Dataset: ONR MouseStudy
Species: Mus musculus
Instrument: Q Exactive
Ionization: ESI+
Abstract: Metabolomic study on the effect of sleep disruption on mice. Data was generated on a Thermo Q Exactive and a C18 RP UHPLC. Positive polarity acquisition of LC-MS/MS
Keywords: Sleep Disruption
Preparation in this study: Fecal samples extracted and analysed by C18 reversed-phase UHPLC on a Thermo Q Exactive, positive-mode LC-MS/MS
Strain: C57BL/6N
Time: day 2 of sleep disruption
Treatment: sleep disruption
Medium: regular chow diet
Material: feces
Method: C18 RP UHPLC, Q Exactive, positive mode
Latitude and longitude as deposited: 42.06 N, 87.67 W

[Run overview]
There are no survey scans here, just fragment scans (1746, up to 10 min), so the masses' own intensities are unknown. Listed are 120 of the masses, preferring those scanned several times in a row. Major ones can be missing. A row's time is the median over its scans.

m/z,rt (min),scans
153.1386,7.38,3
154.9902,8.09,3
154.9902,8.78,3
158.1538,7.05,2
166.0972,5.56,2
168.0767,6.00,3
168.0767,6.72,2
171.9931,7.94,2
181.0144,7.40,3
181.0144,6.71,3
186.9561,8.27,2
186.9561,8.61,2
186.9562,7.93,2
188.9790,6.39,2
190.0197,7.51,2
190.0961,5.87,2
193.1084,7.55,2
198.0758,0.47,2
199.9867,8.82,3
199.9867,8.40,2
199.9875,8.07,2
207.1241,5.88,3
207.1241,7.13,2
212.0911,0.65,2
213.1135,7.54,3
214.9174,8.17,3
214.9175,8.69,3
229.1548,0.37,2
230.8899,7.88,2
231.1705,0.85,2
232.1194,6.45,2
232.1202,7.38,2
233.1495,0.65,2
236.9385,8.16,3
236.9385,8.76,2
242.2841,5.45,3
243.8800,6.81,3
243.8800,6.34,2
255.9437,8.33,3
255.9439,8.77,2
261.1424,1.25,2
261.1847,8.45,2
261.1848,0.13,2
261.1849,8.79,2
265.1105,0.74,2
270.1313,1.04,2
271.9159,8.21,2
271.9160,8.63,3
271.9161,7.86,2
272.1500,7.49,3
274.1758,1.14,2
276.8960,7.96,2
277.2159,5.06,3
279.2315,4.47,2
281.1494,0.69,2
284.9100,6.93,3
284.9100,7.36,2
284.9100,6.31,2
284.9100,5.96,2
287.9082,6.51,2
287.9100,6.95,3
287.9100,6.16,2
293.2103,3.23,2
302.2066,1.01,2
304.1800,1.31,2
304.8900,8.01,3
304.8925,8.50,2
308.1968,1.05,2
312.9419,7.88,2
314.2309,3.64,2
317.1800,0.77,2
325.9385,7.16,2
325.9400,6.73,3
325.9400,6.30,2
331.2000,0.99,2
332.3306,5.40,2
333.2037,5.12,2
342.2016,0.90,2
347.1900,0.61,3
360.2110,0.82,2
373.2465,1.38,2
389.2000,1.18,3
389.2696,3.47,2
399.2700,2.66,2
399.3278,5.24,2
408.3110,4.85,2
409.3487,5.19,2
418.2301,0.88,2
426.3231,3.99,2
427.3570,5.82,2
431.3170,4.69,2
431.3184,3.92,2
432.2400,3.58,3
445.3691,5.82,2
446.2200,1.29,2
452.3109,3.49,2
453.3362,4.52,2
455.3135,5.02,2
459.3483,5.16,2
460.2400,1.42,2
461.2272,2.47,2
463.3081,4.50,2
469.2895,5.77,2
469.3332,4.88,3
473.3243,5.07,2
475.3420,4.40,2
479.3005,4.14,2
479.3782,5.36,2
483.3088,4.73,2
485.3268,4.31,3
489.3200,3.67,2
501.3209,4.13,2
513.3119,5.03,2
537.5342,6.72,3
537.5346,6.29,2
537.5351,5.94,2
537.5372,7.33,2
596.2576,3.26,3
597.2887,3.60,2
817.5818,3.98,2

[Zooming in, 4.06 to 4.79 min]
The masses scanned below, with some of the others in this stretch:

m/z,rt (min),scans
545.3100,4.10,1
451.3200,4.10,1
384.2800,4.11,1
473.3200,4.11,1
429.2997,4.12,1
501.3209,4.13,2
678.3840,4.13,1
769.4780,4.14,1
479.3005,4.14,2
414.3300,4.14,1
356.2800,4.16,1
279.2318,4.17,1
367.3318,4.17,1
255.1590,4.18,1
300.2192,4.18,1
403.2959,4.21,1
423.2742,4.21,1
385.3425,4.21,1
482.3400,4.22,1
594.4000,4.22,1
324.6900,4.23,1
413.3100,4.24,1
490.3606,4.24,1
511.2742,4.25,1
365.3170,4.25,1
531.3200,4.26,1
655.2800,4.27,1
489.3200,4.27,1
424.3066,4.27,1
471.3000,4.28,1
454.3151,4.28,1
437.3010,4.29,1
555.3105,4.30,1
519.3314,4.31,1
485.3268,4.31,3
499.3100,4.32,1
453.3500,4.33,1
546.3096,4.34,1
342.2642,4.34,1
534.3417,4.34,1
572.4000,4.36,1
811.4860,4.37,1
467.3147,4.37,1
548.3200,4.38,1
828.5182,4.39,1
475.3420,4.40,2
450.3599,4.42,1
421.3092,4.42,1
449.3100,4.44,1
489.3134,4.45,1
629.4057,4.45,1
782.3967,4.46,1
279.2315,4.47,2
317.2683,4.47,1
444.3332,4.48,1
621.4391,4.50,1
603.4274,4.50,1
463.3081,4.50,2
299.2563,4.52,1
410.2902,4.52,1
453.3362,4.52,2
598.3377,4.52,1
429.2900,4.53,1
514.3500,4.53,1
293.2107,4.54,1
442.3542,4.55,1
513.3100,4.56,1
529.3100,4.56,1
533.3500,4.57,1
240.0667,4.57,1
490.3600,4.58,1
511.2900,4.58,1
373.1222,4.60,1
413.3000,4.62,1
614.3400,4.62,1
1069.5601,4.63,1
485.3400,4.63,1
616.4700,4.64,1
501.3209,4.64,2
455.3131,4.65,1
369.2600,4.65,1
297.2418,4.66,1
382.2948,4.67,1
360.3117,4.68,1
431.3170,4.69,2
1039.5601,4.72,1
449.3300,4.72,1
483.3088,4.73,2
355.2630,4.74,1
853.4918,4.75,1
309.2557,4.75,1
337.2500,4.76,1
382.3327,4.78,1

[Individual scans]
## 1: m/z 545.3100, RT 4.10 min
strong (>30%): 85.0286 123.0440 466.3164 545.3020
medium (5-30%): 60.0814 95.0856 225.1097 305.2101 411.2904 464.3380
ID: Low-mass fragments fit 95.0856 C7H11+, 85.0286 C4H5O2+, 60.0814 C3H10N+. Possible markers: 85.0286 (the acylcarnitine marker). Formula: undetermined. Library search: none.

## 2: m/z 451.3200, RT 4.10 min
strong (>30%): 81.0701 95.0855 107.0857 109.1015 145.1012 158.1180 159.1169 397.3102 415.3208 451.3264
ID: Low-mass fragments fit 159.1169 C12H15+, 158.1180 C8H16NO2+, 145.1012 C11H13+, 109.1015 C8H13+, 107.0857 C8H11+, 95.0855 C7H11+, 81.0701 C6H9+. Formula: undetermined. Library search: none.

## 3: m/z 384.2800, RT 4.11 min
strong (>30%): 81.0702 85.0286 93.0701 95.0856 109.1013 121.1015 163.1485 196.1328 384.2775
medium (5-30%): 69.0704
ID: Low-mass fragments fit 163.1485 C12H19+, 121.1015 C9H13+, 109.1013 C8H13+, 95.0856 C7H11+, 93.0701 C7H9+, 85.0286 C4H5O2+, 81.0702 C6H9+, 69.0704 C5H9+. Formula: undetermined. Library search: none.

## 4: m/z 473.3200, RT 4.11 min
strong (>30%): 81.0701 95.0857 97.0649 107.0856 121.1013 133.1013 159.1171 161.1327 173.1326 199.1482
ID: Low-mass fragments fit 173.1326 C13H17+, 161.1327 C12H17+, 159.1171 C12H15+, 133.1013 C10H13+, 121.1013 C9H13+, 107.0856 C8H11+, 97.0649 C6H9O+, 95.0857 C7H11+, 81.0701 C6H9+. Formula: undetermined. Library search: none.

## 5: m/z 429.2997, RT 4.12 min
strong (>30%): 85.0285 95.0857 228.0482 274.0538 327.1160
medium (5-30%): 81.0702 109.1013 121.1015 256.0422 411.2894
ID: The ion is C27H41O4+.
Peak assignments:
  m/z 81.0702 C6H9+
  m/z 85.0285 C4H5O2+
  m/z 95.0857 C7H11+
  m/z 109.1013 C8H13+
  m/z 121.1015 C9H13+
  m/z 411.2894 C27H39O3+

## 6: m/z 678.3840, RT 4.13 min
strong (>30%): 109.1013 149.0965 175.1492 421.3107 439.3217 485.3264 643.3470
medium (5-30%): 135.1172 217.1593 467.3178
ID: C36H56NO11+; most likely C36H52O11 as [M+NH4]+. No structure assigned.
Peak assignments:
  m/z 109.1013 C8H13+
  m/z 135.1172 C10H15+
  m/z 149.0965 C10H13O+
  m/z 175.1492 C13H19+
  m/z 217.1593 C15H21O+
  m/z 421.3107 C29H41O2+
  m/z 439.3217 C29H43O3+
  m/z 467.3178 C30H43O4+
  m/z 485.3264 C30H45O5+
  m/z 643.3470 C36H51O10+

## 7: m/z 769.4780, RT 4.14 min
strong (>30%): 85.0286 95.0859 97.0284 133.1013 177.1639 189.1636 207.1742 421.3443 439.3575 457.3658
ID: Low-mass fragments fit 133.1013 C10H13+, 95.0859 C7H11+, 85.0286 C4H5O2+. Formula: undetermined. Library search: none.

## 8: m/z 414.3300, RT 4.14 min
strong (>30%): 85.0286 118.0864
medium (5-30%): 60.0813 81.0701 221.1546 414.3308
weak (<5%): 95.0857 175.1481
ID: Low-mass fragments fit 118.0864 C5H12NO2+, 85.0286 C4H5O2+, 81.0701 C6H9+, 60.0813 C3H10N+. Possible markers: 85.0286 (the acylcarnitine marker). Formula: undetermined. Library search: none.

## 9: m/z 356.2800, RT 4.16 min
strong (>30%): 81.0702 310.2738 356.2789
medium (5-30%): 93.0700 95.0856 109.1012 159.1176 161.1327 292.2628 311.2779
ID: C20H38NO4+; most likely C20H37NO4 as [M+H]+. No structure assigned. A better scan would help confirm this.
Peak assignments:
  m/z 81.0702 C6H9+
  m/z 93.0700 C7H9+
  m/z 95.0856 C7H11+
  m/z 109.1012 C8H13+
  m/z 159.1176 C12H15+
  m/z 161.1327 C12H17+
  m/z 292.2628 C19H34NO+
  m/z 310.2738 C19H36NO2+
  m/z 356.2789 precursor
Ranked candidates for C20H37NO4 [M+H]+:
  5% 18-(carboxymethylamino)octadec-9-enoic acid, O=C(O)CCCCCCCC=CCCCCCCCCNCC(=O)O
  5% NC(CCCCCCCCC=CCCCCCCCC(=O)O)C(=O)O (in silico)
  90% none of these

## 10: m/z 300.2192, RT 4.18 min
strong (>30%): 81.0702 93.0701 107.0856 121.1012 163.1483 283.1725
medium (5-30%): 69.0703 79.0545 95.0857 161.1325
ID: Low-mass fragments fit 163.1483 C12H19+, 121.1012 C9H13+, 107.0856 C8H11+, 95.0857 C7H11+, 93.0701 C7H9+, 81.0702 C6H9+, 79.0545 C6H7+, 69.0703 C5H9+. Formula: undetermined. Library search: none.

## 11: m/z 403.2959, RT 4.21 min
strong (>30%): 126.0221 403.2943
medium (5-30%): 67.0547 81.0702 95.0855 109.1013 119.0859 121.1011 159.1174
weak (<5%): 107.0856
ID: Formula candidates: C24H39N2O3+, score 0.74. If right, neutral C24H38N2O3, [M+H]+. Under C24H39N2O3+: peaks explained: 159.1174 C12H15+, 121.1011 C9H13+, 119.0859 C9H11+, 109.1013 C8H13+, 107.0856 C8H11+, 95.0855 C7H11+, 81.0702 C6H9+, 67.0547 C5H7+. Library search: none.

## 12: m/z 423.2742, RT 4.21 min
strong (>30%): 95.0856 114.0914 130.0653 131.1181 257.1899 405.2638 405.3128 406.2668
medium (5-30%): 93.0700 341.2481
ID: Neutral losses: H2O to 405.2638. Low-mass fragments fit 131.1181 C6H15N2O+, 130.0653 C9H8N+, 95.0856 C7H11+, 93.0700 C7H9+. Possible markers: 130.0653 (indole methylene). Formula candidates: C25H35N4O2+, score 0.18. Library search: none.

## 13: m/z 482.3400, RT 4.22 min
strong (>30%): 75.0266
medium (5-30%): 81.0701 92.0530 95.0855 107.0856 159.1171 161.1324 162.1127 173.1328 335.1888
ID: Low-mass fragments fit 173.1328 C13H17+, 162.1127 C7H16NO3+, 161.1324 C12H17+, 159.1171 C12H15+, 107.0856 C8H11+, 95.0855 C7H11+, 81.0701 C6H9+. Formula: undetermined. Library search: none.

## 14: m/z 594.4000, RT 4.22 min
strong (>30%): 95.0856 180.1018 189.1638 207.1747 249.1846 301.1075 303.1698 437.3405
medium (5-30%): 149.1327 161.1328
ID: The ion is C33H56NO8+. A better scan would help confirm this.
Peak assignments:
  m/z 95.0856 C7H11+
  m/z 149.1327 C11H17+
  m/z 161.1328 C12H17+
  m/z 180.1018 C10H14NO2+
  m/z 189.1638 C14H21+
  m/z 207.1747 C14H23O+
  m/z 249.1846 C16H25O2+
  m/z 301.1075 C17H17O5+
  m/z 437.3405 C30H45O2+

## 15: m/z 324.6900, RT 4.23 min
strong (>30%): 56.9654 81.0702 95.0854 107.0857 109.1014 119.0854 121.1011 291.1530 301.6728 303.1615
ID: Low-mass fragments fit 121.1011 C9H13+, 119.0854 C9H11+, 109.1014 C8H13+, 107.0857 C8H11+, 95.0854 C7H11+, 81.0702 C6H9+. Formula: undetermined. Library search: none.

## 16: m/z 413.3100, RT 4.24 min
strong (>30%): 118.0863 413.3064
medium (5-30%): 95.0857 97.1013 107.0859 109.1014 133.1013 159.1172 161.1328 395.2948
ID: Low-mass fragments fit 161.1328 C12H17+, 159.1172 C12H15+, 133.1013 C10H13+, 118.0863 C5H12NO2+, 109.1014 C8H13+, 107.0859 C8H11+, 97.1013 C7H13+, 95.0857 C7H11+. Formula: undetermined. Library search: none.

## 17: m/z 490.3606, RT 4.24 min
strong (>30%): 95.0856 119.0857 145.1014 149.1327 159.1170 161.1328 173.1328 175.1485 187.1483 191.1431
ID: Ion formula probably C30H49O5+. What was isolated is the M+1 isotope of that ion.

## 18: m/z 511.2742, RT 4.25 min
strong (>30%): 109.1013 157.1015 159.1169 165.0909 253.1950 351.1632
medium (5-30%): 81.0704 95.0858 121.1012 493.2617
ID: C27H43O7S+; most likely C27H42O7S as [M+H]+. No structure assigned.
Peak assignments:
  m/z 81.0704 C6H9+
  m/z 95.0858 C7H11+
  m/z 109.1013 C8H13+
  m/z 121.1012 C9H13+
  m/z 157.1015 C12H13+
  m/z 159.1169 C12H15+
  m/z 165.0909 C10H13O2+
  m/z 253.1950 C19H25+
  m/z 351.1632 C19H27O4S+
  m/z 493.2617 C27H41O6S+

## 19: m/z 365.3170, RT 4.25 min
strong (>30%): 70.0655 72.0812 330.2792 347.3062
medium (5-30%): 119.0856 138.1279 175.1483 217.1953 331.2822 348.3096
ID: Tentatively the lipid FA 18:3;O amide of putrescine (C22H40N2O2, [M+H]+).
Peak assignments:
  m/z 70.0655 C4H8N+
  m/z 72.0812 C4H10N+
  m/z 119.0856 C9H11+
  m/z 138.1279 C9H16N+
  m/z 175.1483 C13H19+
  m/z 217.1953 C16H25+
  m/z 330.2792 C22H36NO+
  m/z 347.3062 C22H39N2O+

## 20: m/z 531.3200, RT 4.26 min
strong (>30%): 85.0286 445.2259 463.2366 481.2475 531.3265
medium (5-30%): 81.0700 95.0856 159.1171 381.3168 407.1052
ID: Low-mass fragments fit 159.1171 C12H15+, 95.0856 C7H11+, 85.0286 C4H5O2+, 81.0700 C6H9+. Formula: undetermined. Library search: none.

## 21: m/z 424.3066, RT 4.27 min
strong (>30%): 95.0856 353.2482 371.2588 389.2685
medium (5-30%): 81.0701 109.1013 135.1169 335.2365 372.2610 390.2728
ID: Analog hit: ChenoDeoxyCholic acid | CC(CCC(=O)O)C1CCC2C3C(O)CC4CC(O)CCC4(C)C3CCC12C | [M+NH4]+ | delta +13.9793 | +O -H2. Ion C24H42NO5+, neutral C24H38O5. The link is tentative.
Peak assignments:
  m/z 81.0701 C6H9+
  m/z 95.0856 C7H11+
  m/z 109.1013 C8H13+
  m/z 135.1169 C10H15+
  m/z 335.2365 C24H31O+
  m/z 353.2482 C24H33O2+
  m/z 371.2588 C24H35O3+
  m/z 389.2685 C24H37O4+

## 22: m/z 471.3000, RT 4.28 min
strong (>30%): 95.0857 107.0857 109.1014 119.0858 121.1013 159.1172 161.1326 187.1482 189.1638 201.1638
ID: Low-mass fragments fit 161.1326 C12H17+, 159.1172 C12H15+, 121.1013 C9H13+, 119.0858 C9H11+, 109.1014 C8H13+, 107.0857 C8H11+, 95.0857 C7H11+. Formula candidates: C31H39N2O2+, score 0.34. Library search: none.

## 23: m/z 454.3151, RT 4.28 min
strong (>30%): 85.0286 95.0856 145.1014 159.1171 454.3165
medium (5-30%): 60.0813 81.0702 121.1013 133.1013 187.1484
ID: Fragments are those of a acylcarnitine. Mass fits CAR 18:3;O2, C25H43NO6, as [M+H]+. Only the carbons, unsaturation and extra oxygens of the chain are known.
Peak assignments:
  m/z 60.0813 C3H10N+
  m/z 81.0702 C6H9+
  m/z 85.0286 C4H5O2+
  m/z 95.0856 C7H11+
  m/z 121.1013 C9H13+
  m/z 133.1013 C10H13+
  m/z 145.1014 C11H13+
  m/z 159.1171 C12H15+
  m/z 187.1484 C14H19+
  m/z 454.3165 precursor

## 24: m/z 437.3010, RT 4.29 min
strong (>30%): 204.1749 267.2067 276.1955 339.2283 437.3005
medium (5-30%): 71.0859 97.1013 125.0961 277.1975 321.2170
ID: Ion formula probably C24H41N2O5+.
Peak assignments:
  m/z 71.0859 C5H11+
  m/z 97.1013 C7H13+
  m/z 125.0961 C8H13O+
  m/z 204.1749 C14H22N+
  m/z 267.2067 C15H27N2O2+
  m/z 276.1955 C17H26NO2+
  m/z 321.2170 C18H29N2O3+
  m/z 339.2283 C18H31N2O4+
  m/z 437.3005 precursor

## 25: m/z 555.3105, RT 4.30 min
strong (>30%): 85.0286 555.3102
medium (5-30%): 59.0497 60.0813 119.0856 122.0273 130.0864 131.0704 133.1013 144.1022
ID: Low-mass fragments fit 144.1022 C7H14NO2+, 133.1013 C10H13+, 131.0704 C6H11O3+, 119.0856 C9H11+, 85.0286 C4H5O2+, 60.0813 C3H10N+, 59.0497 C3H7O+. Possible markers: 85.0286 (the acylcarnitine marker). Formula candidates: C28H47N2O7S+, score 0.15. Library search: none.

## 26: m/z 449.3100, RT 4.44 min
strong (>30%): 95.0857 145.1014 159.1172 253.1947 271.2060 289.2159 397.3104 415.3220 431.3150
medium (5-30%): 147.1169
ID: Neutral losses: H2S to 415.3220. Low-mass fragments fit 159.1172 C12H15+, 147.1169 C11H15+, 145.1014 C11H13+, 95.0857 C7H11+. Formula: undetermined. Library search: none.

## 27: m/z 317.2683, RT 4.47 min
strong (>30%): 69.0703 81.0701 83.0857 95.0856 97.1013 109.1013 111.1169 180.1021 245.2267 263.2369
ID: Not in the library, but it fragments like FA 18:1;O2 offset by +2.0157 = +H2. So [M+H]+ of C18H36O4. The formula is firmer than the structure.
Peak assignments:
  m/z 69.0703 C5H9+
  m/z 81.0701 C6H9+
  m/z 83.0857 C6H11+
  m/z 95.0856 C7H11+
  m/z 97.1013 C7H13+
  m/z 109.1013 C8H13+
  m/z 111.1169 C8H15+
  m/z 263.2369 C18H31O+

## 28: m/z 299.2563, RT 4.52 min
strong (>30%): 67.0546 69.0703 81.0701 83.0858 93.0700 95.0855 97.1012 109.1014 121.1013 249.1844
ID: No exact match. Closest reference: FA 18:2 ([M+H]+ 281.2475), shifted by +18.0106 (+H2O). Ion formula C18H35O3+. Treat the relationship as a lead only.
Peak assignments:
  m/z 67.0546 C5H7+
  m/z 69.0703 C5H9+
  m/z 81.0701 C6H9+
  m/z 83.0858 C6H11+
  m/z 93.0700 C7H9+
  m/z 95.0855 C7H11+
  m/z 97.1012 C7H13+
  m/z 109.1014 C8H13+
  m/z 121.1013 C9H13+

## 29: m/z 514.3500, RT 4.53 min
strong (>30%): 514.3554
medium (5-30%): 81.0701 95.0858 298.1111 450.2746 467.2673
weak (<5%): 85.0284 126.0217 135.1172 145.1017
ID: Ion formula probably C31H48NO5+. A better scan would help confirm this.
Peak assignments:
  m/z 81.0701 C6H9+
  m/z 85.0284 C4H5O2+
  m/z 95.0858 C7H11+
  m/z 135.1172 C10H15+
  m/z 145.1017 C11H13+
  m/z 450.2746 C29H38O4+•
  m/z 514.3554 precursor

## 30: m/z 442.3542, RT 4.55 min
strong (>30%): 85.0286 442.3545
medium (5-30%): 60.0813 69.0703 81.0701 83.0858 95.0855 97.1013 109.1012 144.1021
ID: Fragments are those of a acylcarnitine. Mass fits CAR 18:1;O, C25H47NO5, as [M+H]+.
Peak assignments:
  m/z 60.0813 C3H10N+
  m/z 69.0703 C5H9+
  m/z 81.0701 C6H9+
  m/z 83.0858 C6H11+
  m/z 85.0286 C4H5O2+
  m/z 95.0855 C7H11+
  m/z 97.1013 C7H13+
  m/z 109.1012 C8H13+
  m/z 144.1021 C7H14NO2+
  m/z 442.3545 precursor

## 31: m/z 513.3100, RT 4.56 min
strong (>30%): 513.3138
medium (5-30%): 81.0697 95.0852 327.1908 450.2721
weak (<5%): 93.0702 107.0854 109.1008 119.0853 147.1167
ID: Low-mass fragments fit 147.1167 C11H15+, 119.0853 C9H11+, 109.1008 C8H13+, 107.0854 C8H11+, 95.0852 C7H11+, 93.0702 C7H9+, 81.0697 C6H9+. Formula: undetermined. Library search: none.

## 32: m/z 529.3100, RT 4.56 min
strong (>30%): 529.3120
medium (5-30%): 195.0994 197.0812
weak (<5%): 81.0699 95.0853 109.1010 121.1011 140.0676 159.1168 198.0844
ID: Low-mass fragments fit 159.1168 C12H15+, 121.1011 C9H13+, 109.1010 C8H13+, 95.0853 C7H11+, 81.0699 C6H9+. Formula: undetermined. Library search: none.

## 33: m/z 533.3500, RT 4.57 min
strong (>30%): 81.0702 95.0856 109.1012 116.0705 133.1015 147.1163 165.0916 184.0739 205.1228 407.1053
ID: Low-mass fragments fit 147.1163 C11H15+, 133.1015 C10H13+, 116.0705 C5H10NO2+, 109.1012 C8H13+, 95.0856 C7H11+, 81.0702 C6H9+. Formula: undetermined. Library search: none.

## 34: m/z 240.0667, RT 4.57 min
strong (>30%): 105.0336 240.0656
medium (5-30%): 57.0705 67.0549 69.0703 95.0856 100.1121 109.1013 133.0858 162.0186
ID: Low-mass fragments fit 57.0705 C4H9+. Formula: undetermined. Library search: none.

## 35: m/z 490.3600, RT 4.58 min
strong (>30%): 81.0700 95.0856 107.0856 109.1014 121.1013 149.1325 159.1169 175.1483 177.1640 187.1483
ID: Low-mass fragments fit 159.1169 C12H15+, 149.1325 C11H17+, 121.1013 C9H13+, 109.1014 C8H13+, 107.0856 C8H11+, 95.0856 C7H11+, 81.0700 C6H9+. Formula: undetermined. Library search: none.

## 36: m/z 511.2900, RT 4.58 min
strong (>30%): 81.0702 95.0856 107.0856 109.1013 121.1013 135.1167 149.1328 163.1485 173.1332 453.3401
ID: Ion formula probably C27H43O9+.
Peak assignments:
  m/z 81.0702 C6H9+
  m/z 95.0856 C7H11+
  m/z 107.0856 C8H11+
  m/z 109.1013 C8H13+
  m/z 121.1013 C9H13+
  m/z 135.1167 C10H15+
  m/z 149.1328 C11H17+
  m/z 163.1485 C12H19+
  m/z 173.1332 C13H17+
Ranked candidates for C27H42O9 [M+H]+:
  10% CC12CCC(O)CC1CCC1C2CCC2(C)C(C(=O)COC3OC(C(=O)O)C(O)C(O)C3O)CCC12
  7% CC12CCC(OC3OC(C(=O)O)C(O)C(O)C3O)CC1CCC1C2CCC2(C)C(C(=O)CO)CCC12
  83% none of these

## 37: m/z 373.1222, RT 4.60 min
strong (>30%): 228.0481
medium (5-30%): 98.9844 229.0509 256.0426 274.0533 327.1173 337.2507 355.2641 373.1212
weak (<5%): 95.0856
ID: C19H21N2O4S+; most likely C19H20N2O4S as [M+H]+. No structure assigned.
Peak assignments:
  m/z 95.0856 C7H11+
  m/z 228.0481 C13H10NOS+
  m/z 256.0426 C14H10NO2S+
  m/z 274.0533 C14H12NO3S+
  m/z 327.1173 C18H19N2O2S+
  m/z 373.1212 precursor
Ranked candidates for C19H20N2O4S [M+H]+:
  19% CC(C(=O)NC(C(=O)O)C(C)C)c1ccc2oc(-c3cccs3)nc2c1 (in silico)
  81% none of these

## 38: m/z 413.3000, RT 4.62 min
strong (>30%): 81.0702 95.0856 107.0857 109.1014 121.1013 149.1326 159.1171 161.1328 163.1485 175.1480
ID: Formula candidates: C22H41N2O5+, score 0.51. Under C22H41N2O5+: assigned ions: 175.1480 C13H19+, 163.1485 C12H19+, 161.1328 C12H17+, 159.1171 C12H15+, 149.1326 C11H17+, 121.1013 C9H13+, 109.1014 C8H13+, 107.0857 C8H11+, 95.0856 C7H11+, 81.0702 C6H9+. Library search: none.

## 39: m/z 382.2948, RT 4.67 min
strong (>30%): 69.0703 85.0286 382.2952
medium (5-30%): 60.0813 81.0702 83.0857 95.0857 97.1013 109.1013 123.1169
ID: [M+H]+ of CAR 15:2, C22H39NO4 (rule-based lipid annotation).
Peak assignments:
  m/z 60.0813 C3H10N+
  m/z 69.0703 C5H9+
  m/z 81.0702 C6H9+
  m/z 83.0857 C6H11+
  m/z 85.0286 C4H5O2+
  m/z 95.0857 C7H11+
  m/z 97.1013 C7H13+
  m/z 109.1013 C8H13+
  m/z 123.1169 C9H15+
  m/z 382.2952 precursor

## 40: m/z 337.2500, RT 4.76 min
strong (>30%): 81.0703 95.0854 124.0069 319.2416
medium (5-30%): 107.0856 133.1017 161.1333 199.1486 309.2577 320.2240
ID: Neutral losses: NH3 to 320.2240. Low-mass fragments fit 161.1333 C12H17+, 133.1017 C10H13+, 107.0856 C8H11+, 95.0854 C7H11+, 81.0703 C6H9+. Formula candidates: C17H38O4P+, score 0.31. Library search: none.

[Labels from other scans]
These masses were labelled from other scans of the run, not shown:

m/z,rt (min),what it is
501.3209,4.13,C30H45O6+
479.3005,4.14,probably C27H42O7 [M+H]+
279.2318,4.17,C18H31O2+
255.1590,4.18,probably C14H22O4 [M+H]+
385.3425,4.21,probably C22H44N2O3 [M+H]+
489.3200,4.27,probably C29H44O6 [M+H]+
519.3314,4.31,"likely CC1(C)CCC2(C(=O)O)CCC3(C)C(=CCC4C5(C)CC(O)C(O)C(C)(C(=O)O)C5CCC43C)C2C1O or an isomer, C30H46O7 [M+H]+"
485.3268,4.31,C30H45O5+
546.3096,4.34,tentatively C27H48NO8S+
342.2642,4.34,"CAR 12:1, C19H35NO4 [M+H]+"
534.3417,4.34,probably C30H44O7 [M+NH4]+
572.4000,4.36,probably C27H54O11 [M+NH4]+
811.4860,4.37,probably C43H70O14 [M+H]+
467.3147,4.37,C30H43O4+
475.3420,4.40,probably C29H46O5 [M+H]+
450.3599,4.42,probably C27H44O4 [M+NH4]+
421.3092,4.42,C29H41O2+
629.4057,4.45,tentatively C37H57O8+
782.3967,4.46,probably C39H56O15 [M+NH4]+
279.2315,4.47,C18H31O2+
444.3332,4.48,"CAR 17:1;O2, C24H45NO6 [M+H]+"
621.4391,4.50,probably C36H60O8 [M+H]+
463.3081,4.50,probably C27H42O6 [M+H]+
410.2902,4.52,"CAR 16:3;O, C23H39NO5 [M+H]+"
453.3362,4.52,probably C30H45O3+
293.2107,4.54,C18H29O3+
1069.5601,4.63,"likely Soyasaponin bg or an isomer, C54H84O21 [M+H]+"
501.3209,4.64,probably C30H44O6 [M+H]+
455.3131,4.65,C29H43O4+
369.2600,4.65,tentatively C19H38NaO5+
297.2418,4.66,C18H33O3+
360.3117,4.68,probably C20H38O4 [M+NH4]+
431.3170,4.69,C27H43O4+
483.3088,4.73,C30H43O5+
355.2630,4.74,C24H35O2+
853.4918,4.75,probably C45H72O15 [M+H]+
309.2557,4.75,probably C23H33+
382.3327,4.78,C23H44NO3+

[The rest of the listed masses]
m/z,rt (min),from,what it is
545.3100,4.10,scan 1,unknown
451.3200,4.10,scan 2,unknown
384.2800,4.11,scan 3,unknown
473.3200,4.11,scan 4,unknown
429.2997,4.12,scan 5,C27H41O4+
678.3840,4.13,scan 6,probably C36H52O11 [M+NH4]+
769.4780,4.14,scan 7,unknown
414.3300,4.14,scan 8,unknown
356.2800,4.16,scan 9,probably C20H37NO4 [M+H]+
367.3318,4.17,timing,probably [M+H-H2O]+ of the molecule that gives 385.3425 (C22H44N2O3)
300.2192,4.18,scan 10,unknown
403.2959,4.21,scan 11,unknown
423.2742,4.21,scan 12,unknown
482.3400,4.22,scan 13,unknown
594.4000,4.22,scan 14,probably C33H56NO8+
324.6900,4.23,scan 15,unknown
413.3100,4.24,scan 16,unknown
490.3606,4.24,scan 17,perhaps an isotope peak of C30H49O5+
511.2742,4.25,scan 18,probably C27H42O7S [M+H]+
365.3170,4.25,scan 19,"tentatively FA 18:3;O amide of putrescine, C22H40N2O2 [M+H]+"
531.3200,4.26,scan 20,unknown
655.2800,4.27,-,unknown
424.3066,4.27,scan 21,probably C24H38O5 [M+NH4]+
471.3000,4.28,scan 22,unknown
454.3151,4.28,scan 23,"CAR 18:3;O2, C25H43NO6 [M+H]+"
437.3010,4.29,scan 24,tentatively C24H41N2O5+
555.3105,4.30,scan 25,unknown
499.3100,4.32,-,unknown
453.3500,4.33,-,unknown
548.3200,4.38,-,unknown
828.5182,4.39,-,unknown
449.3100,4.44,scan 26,unknown
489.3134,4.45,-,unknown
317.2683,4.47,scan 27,probably C18H36O4 [M+H]+
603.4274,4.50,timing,probably [M+H-H2O]+ of the molecule that gives 621.4391 (C36H60O8)
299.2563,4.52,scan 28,C18H35O3+
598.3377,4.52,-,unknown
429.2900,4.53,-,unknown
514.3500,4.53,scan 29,tentatively C31H48NO5+
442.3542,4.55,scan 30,"CAR 18:1;O, C25H47NO5 [M+H]+"
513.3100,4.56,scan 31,unknown
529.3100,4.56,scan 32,unknown
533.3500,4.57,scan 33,unknown
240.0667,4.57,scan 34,unknown
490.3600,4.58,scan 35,unknown
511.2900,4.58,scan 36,tentatively C27H43O9+
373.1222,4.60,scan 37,probably C19H20N2O4S [M+H]+
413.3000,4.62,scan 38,unknown
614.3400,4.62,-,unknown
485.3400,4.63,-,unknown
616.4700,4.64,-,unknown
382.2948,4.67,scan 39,"CAR 15:2, C22H39NO4 [M+H]+"
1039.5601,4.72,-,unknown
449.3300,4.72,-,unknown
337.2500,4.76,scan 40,unknown

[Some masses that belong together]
- At 4.21 min, 2 masses probably come from one molecule, C22H44N2O3: 385.3425 [M+H]+ and 367.3318 [M+H-H2O]+.
- At 4.50 min, 2 masses probably come from one molecule, C36H60O8: 621.4391 [M+H]+ and 603.4274 [M+H-H2O]+.